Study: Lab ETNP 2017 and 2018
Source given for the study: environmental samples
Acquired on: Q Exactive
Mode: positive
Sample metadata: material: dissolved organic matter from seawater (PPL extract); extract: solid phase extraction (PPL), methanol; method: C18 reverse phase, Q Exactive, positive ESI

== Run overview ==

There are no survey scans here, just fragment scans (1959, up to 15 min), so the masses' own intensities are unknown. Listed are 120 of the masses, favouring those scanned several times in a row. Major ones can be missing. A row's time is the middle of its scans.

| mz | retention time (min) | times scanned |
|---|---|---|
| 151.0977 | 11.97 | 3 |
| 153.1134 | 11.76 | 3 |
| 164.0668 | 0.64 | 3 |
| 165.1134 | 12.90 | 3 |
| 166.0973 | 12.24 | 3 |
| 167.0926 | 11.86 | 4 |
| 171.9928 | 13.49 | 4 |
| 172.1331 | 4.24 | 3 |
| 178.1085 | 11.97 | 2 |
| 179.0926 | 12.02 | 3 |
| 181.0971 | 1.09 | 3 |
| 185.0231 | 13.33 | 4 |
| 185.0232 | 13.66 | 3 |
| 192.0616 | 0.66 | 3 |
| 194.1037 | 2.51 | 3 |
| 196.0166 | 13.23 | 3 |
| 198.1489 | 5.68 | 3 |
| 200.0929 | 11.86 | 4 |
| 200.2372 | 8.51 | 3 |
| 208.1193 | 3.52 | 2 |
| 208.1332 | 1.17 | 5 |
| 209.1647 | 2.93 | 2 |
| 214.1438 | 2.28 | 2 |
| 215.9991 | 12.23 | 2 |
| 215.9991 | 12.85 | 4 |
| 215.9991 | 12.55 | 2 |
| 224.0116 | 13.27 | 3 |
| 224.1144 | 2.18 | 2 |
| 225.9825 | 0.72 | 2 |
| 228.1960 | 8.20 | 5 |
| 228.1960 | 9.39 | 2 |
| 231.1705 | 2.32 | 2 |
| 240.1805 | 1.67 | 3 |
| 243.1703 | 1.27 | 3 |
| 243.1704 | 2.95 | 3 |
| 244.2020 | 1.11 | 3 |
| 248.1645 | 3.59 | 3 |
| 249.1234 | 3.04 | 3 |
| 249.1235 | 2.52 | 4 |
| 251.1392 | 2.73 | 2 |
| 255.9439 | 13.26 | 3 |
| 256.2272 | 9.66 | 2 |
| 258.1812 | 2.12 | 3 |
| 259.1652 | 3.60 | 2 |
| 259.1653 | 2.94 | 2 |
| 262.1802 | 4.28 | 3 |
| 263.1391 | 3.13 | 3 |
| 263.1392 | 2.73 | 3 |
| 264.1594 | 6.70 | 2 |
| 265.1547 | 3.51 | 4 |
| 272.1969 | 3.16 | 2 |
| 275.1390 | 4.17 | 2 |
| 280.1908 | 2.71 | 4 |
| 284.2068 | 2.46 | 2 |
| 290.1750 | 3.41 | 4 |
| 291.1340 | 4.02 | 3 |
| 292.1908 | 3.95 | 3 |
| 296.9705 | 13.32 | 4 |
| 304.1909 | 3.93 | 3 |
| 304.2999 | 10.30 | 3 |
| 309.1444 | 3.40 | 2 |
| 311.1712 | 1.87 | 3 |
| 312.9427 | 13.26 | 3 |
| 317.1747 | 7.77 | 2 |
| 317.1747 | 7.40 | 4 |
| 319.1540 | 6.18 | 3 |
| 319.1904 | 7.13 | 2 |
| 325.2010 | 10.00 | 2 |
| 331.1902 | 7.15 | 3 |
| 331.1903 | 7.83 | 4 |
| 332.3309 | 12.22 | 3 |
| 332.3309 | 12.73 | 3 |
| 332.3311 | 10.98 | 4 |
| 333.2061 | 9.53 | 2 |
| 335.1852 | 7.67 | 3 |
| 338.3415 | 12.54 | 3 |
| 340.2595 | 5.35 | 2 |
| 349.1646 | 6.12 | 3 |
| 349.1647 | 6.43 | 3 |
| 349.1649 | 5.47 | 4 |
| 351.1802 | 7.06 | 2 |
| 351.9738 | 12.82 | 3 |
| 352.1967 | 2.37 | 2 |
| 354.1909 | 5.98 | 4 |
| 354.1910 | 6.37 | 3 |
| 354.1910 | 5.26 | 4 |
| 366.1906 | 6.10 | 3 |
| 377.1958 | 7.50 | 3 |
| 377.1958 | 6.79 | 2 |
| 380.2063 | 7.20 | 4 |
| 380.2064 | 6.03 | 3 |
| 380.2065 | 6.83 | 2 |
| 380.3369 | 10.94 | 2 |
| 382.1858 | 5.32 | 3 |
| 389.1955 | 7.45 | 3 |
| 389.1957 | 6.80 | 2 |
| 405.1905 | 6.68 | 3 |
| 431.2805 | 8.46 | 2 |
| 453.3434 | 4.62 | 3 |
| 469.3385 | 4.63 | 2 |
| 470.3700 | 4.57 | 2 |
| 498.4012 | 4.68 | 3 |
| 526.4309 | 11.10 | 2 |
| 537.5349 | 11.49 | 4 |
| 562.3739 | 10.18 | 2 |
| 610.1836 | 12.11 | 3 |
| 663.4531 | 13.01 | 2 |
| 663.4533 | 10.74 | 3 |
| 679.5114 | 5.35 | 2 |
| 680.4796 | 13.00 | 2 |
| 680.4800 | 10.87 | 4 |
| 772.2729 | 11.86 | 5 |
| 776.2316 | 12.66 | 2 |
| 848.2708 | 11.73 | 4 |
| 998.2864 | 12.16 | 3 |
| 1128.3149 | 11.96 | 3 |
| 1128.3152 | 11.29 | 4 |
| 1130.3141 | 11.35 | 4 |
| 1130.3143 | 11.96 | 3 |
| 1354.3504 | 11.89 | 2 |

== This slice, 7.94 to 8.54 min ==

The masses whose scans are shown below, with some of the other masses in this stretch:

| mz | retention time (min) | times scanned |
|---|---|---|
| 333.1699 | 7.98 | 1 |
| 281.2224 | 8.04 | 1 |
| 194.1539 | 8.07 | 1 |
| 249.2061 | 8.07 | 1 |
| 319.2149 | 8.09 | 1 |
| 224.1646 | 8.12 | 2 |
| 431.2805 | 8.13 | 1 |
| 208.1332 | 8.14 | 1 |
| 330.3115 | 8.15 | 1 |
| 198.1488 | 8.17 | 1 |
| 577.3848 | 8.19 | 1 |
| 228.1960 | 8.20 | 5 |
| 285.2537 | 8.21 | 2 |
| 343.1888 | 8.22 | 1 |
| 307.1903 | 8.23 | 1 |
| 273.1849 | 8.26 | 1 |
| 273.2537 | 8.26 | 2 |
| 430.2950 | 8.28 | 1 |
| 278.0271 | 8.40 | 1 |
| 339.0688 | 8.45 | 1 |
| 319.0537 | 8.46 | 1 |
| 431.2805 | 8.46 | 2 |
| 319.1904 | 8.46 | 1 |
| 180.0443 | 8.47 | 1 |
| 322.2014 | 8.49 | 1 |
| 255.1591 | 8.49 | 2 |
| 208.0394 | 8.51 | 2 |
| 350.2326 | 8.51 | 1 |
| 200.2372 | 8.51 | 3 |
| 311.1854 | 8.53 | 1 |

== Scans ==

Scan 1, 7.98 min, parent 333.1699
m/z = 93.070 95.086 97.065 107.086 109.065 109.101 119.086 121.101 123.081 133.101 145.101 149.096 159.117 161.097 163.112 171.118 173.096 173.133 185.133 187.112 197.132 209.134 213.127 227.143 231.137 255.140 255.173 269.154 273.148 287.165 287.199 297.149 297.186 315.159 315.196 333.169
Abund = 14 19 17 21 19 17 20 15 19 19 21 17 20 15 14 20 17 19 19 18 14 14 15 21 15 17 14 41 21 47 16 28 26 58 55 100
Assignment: The ion is C19H25O5+. (p = 1.00).
Peak assignments:
m/z 333.169 precursor
m/z 315.159 C19H23O4+ loss of H2O
m/z 297.149 C19H21O3+ loss of 2 H2O
m/z 287.165 C18H23O3+ loss of CH2O2
m/z 273.148 C17H21O3+ loss of C2H4O2
m/z 269.154 C18H21O2+ loss of CH2O2 + H2O
m/z 231.137 C15H19O2+ loss of C4H6O3
m/z 227.143 C16H19O+ loss of C3H6O4
m/z 213.127 C15H17O+ loss of C4H8O4
m/z 187.112 C13H15O+ loss of C6H10O4
m/z 185.133 C14H17+ loss of C5H8O5
m/z 173.133 C13H17+ loss of C6H8O5
m/z 173.096 C12H13O+ loss of C7H12O4
m/z 171.118 C13H15+ loss of C6H10O5
m/z 163.112 C11H15O+ loss of C8H10O4
m/z 161.097 C11H13O+ loss of C8H12O4
m/z 159.117 C12H15+ loss of C7H10O5
m/z 149.096 C10H13O+ loss of C9H12O4
m/z 145.101 C11H13+ loss of C8H12O5
m/z 133.101 C10H13+
m/z 123.081 C8H11O+
m/z 121.101 C9H13+
m/z 119.086 C9H11+
m/z 109.101 C8H13+
m/z 109.065 C7H9O+
m/z 107.086 C8H11+
m/z 97.065 C6H9O+
m/z 95.086 C7H11+
m/z 93.070 C7H9+

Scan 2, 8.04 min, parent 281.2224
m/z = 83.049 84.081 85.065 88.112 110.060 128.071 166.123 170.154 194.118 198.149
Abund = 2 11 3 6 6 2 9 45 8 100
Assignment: The ion is C16H29N2O2+. (p = 0.99).
Peak assignments:
m/z 198.149 C11H20NO2+ loss of C5H9N
m/z 194.118 C11H16NO2+ loss of C5H13N
m/z 170.154 C10H20NO+ loss of C6H9NO
m/z 166.123 C10H16NO+ loss of C6H13NO
m/z 110.060 C6H8NO+ loss of C10H21NO
m/z 88.112 C5H14N+ loss of C11H15NO2
m/z 84.081 C5H10N+ loss of C11H19NO2

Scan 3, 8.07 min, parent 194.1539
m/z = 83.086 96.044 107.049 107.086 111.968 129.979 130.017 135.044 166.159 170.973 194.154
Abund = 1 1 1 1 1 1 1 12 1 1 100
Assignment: Tentative composition C12H20NO+.

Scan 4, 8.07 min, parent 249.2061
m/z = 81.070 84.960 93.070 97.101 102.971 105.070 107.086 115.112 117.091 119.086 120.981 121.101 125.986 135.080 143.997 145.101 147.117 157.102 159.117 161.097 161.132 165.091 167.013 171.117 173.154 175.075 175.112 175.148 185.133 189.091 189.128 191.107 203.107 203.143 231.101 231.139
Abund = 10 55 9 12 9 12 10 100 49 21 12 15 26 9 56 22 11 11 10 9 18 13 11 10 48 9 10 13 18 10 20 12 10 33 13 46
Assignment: C13H29O4+; most likely C13H28O4 as [M+H]+. No structure assigned.

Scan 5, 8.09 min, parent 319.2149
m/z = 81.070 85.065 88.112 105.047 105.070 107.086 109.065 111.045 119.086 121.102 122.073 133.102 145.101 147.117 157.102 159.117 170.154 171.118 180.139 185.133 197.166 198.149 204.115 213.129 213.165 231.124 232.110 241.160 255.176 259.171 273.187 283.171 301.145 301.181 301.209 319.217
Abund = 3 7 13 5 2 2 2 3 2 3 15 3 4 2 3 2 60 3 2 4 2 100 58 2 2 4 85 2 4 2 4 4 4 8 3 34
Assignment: By mass alone: 170.154 C10H20NO+, 88.112 C5H14N+, 85.065 C5H9O+. Formula: undetermined. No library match.

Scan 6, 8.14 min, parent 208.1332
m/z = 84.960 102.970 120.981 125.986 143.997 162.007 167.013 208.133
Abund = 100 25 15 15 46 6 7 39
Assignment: Tentative composition C12H18NO2+. Much of the strong signal is not assigned to this ion.

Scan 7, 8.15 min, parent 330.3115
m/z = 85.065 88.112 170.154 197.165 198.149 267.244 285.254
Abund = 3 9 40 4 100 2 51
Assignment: Precursor loses C2H7N to 285.254. By mass alone: 170.154 C10H20NO+, 88.112 C5H14N+. Ranked ion formulas (unconfirmed): C18H40N3O2+, score 0.25. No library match.

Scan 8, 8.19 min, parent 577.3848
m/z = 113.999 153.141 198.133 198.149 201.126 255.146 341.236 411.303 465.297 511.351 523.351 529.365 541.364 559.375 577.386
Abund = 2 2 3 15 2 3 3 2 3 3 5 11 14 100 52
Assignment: Tentative composition C32H53N2O7+. (p = 0.55).
Peak assignments:
m/z 577.386 precursor
m/z 559.375 C32H51N2O6+ loss of H2O
m/z 541.364 C32H49N2O5+ loss of 2 H2O
m/z 529.365 C31H49N2O5+ loss of CH4O2
m/z 198.149 C11H20NO2+

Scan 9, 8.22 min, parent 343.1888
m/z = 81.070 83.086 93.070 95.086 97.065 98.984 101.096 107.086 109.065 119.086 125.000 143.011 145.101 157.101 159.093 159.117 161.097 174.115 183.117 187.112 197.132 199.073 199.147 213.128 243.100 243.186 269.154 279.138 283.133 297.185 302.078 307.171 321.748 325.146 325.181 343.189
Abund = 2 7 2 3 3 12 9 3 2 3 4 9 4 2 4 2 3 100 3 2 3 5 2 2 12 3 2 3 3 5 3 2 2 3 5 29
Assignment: Tentative composition C14H32O7P+. This scan alone may not settle the call.

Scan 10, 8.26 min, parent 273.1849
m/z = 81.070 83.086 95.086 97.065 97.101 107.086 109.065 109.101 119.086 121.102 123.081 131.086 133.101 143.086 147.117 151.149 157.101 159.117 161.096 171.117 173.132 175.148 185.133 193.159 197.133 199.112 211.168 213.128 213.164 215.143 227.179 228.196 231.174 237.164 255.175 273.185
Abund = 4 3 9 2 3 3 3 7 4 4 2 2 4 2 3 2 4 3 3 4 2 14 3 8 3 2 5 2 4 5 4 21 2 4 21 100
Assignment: The ion is C18H25O2+. (p = 1.00).
Peak assignments:
m/z 273.185 precursor
m/z 255.175 C18H23O+ loss of H2O
m/z 237.164 C18H21+ loss of 2 H2O
m/z 231.174 C16H23O+ loss of C2H2O
m/z 227.179 C17H23+ loss of CH2O2
m/z 215.143 C15H19O+ loss of C3H6O
m/z 213.164 C16H21+ loss of C2H4O2
m/z 213.128 C15H17O+ loss of C3H8O
m/z 199.112 C14H15O+ loss of C4H10O
m/z 197.133 C15H17+ loss of C3H8O2
m/z 193.159 C13H21O+ loss of C5H4O
m/z 185.133 C14H17+ loss of C4H8O2
m/z 175.148 C13H19+ loss of C5H6O2
m/z 173.132 C13H17+ loss of C5H8O2
m/z 171.117 C13H15+ loss of C5H10O2
m/z 161.096 C11H13O+ loss of C7H12O
m/z 159.117 C12H15+ loss of C6H10O2
m/z 157.101 C12H13+ loss of C6H12O2
m/z 151.149 C11H19+ loss of C7H6O2
m/z 147.117 C11H15+ loss of C7H10O2
m/z 143.086 C11H11+ loss of C7H14O2
m/z 133.101 C10H13+ loss of C8H12O2
m/z 131.086 C10H11+ loss of C8H14O2
m/z 123.081 C8H11O+ loss of C10H14O
m/z 121.102 C9H13+ loss of C9H12O2
m/z 119.086 C9H11+ loss of C9H14O2
m/z 109.101 C8H13+ loss of C10H12O2
m/z 109.065 C7H9O+ loss of C11H16O
m/z 107.086 C8H11+ loss of C10H14O2
m/z 97.101 C7H13+ loss of C11H12O2
m/z 97.065 C6H9O+ loss of C12H16O
m/z 95.086 C7H11+ loss of C11H14O2
m/z 83.086 C6H11+ loss of C12H14O2
m/z 81.070 C6H9+ loss of C12H16O2

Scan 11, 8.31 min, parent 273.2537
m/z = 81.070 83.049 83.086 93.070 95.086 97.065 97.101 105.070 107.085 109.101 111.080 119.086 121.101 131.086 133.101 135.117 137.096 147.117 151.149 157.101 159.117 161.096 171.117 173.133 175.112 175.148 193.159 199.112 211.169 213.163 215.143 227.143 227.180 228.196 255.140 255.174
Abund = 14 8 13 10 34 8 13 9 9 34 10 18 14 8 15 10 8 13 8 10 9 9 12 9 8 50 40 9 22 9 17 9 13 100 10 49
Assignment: Precursor loses C2H7N to 228.196. By mass alone: 109.101 C8H13+, 97.101 C7H13+, 95.086 C7H11+, 83.086 C6H11+, 81.070 C6H9+. Formula: undetermined. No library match.

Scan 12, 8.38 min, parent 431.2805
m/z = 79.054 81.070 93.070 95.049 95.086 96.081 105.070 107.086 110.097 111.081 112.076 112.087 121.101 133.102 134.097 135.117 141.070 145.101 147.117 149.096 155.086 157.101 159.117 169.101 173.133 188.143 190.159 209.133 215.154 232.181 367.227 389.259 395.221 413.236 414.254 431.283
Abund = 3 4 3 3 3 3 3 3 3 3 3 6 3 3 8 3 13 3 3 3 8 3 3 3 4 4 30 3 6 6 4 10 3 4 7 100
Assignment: C27H35N4O+; most likely C27H34N4O as [M+H]+. No structure assigned. (p = 0.85). Likely class: Naphthalenes.
Peak assignments:
m/z 431.283 precursor
m/z 414.254 C27H32N3O+ loss of NH3
m/z 389.259 C26H33N2O+ loss of CH2N2
m/z 232.181 C14H22N3+ loss of C13H13NO
m/z 215.154 C14H19N2+
m/z 209.133 C16H17+
m/z 190.159 C13H20N+
m/z 188.143 C13H18N+
m/z 173.133 C13H17+
m/z 169.101 C13H13+
m/z 159.117 C12H15+
m/z 157.101 C12H13+
m/z 155.086 C12H11+
m/z 149.096 C10H13O+
m/z 147.117 C11H15+
m/z 145.101 C11H13+
m/z 141.070 C11H9+
m/z 135.117 C10H15+
m/z 134.097 C9H12N+
m/z 133.102 C10H13+
m/z 121.101 C9H13+
m/z 112.087 C5H10N3+
m/z 112.076 C6H10NO+
m/z 111.081 C7H11O+
m/z 110.097 C7H12N+
m/z 107.086 C8H11+
m/z 105.070 C8H9+
m/z 96.081 C6H10N+
m/z 95.086 C7H11+
m/z 95.049 C6H7O+
m/z 93.070 C7H9+
m/z 81.070 C6H9+
m/z 79.054 C6H7+

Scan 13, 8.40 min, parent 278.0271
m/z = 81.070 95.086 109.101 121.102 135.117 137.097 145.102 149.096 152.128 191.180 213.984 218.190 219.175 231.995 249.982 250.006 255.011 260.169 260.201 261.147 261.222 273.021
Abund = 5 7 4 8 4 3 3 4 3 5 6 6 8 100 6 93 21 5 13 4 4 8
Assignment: Reads as metal adduct ion. (p = 0.59)

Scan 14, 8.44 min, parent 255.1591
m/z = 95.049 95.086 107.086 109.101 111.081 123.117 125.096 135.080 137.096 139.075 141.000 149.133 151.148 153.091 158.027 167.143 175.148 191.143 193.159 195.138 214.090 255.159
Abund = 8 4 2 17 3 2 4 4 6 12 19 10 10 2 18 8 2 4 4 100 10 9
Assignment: C14H23O4+; most likely C14H22O4 as [M+H]+. No structure assigned. (p = 0.88).
Peak assignments:
m/z 255.159 precursor
m/z 195.138 C12H19O2+ loss of C2H4O2
m/z 191.143 C13H19O+ loss of CH2O2 + H2O
m/z 167.143 C11H19O+ loss of C3H4O3
m/z 151.148 C11H19+ loss of C3H4O4
m/z 149.133 C11H17+ loss of C3H6O4
m/z 139.075 C8H11O2+ loss of C6H12O2
m/z 137.096 C9H13O+ loss of C5H10O3
m/z 125.096 C8H13O+ loss of C6H10O3
m/z 109.101 C8H13+ loss of C6H10O4
m/z 95.086 C7H11+ loss of C7H12O4
m/z 95.049 C6H7O+ loss of C8H16O3

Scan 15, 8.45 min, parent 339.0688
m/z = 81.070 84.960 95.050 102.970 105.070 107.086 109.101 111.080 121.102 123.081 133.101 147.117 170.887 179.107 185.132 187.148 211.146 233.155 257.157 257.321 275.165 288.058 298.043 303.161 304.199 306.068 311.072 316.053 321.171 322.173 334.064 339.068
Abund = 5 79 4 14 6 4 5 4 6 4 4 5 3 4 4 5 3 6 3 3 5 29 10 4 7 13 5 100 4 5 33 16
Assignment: By mass alone: 121.102 C9H13+, 105.070 C8H9+, 81.070 C6H9+. Formula: undetermined. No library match.

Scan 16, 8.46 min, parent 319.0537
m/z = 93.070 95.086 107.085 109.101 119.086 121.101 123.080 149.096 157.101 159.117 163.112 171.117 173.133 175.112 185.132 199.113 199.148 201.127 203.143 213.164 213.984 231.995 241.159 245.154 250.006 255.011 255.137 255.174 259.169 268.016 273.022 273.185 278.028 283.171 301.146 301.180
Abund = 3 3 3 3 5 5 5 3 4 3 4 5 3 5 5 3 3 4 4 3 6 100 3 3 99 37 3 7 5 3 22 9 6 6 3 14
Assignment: Formula: undetermined. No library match.

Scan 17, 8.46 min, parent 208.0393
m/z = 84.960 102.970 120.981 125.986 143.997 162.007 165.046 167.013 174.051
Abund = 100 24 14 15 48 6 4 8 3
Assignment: Probably not a sample metabolite as such: calcium adduct ion, CaC7H10N3O2+. (p = 0.80)

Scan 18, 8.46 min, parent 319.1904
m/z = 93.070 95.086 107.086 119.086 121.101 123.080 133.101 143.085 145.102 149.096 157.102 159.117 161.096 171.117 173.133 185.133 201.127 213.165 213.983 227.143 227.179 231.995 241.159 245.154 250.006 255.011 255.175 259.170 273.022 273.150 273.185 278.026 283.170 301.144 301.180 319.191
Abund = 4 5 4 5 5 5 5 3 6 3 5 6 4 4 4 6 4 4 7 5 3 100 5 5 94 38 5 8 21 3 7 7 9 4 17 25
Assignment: The ion is C19H27O4+. Much of the strong signal is not assigned to this ion.

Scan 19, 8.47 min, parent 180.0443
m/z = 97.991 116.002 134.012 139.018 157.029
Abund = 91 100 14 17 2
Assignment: Probably not a sample metabolite as such: calcium adduct ion, CaC6H10N3O+. (p = 0.79)

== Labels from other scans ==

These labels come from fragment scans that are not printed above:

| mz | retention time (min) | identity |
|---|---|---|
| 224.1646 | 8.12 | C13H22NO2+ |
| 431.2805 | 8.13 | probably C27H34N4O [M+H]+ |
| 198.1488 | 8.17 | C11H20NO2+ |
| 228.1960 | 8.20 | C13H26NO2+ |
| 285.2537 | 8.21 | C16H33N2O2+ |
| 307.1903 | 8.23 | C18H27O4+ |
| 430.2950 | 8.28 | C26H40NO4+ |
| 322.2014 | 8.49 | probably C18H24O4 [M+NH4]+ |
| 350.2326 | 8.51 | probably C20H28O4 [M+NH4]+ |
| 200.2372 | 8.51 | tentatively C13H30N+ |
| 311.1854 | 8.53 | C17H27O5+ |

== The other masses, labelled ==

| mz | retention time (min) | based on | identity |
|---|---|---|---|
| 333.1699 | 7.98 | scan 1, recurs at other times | C19H25O5+ (perhaps background, or a peak's tail) |
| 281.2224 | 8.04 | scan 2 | C16H29N2O2+ |
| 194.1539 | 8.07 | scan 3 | tentatively C12H20NO+ |
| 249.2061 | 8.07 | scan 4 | probably C13H28O4 [M+H]+ |
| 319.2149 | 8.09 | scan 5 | unassigned |
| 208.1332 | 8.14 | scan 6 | tentatively C12H18NO2+ (the spectrum may be mixed) |
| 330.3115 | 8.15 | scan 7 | unassigned |
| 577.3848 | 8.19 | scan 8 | tentatively C32H53N2O7+ |
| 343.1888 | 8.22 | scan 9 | tentatively C14H32O7P+ |
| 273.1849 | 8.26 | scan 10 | C18H25O2+ |
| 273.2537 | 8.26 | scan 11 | unassigned |
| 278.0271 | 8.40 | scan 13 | probably a metal adduct ion |
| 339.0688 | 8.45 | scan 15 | unassigned |
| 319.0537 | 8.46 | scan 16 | unassigned |
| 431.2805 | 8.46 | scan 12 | probably C27H34N4O [M+H]+ |
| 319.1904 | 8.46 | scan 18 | probably C19H27O4+ (the spectrum may be mixed) |
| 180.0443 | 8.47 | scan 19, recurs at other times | probably a calcium adduct ion (perhaps background, or a peak's tail) |
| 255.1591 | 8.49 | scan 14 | probably C14H22O4 [M+H]+ |
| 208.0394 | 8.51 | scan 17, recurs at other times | probably a calcium adduct ion (perhaps background, or a peak's tail) |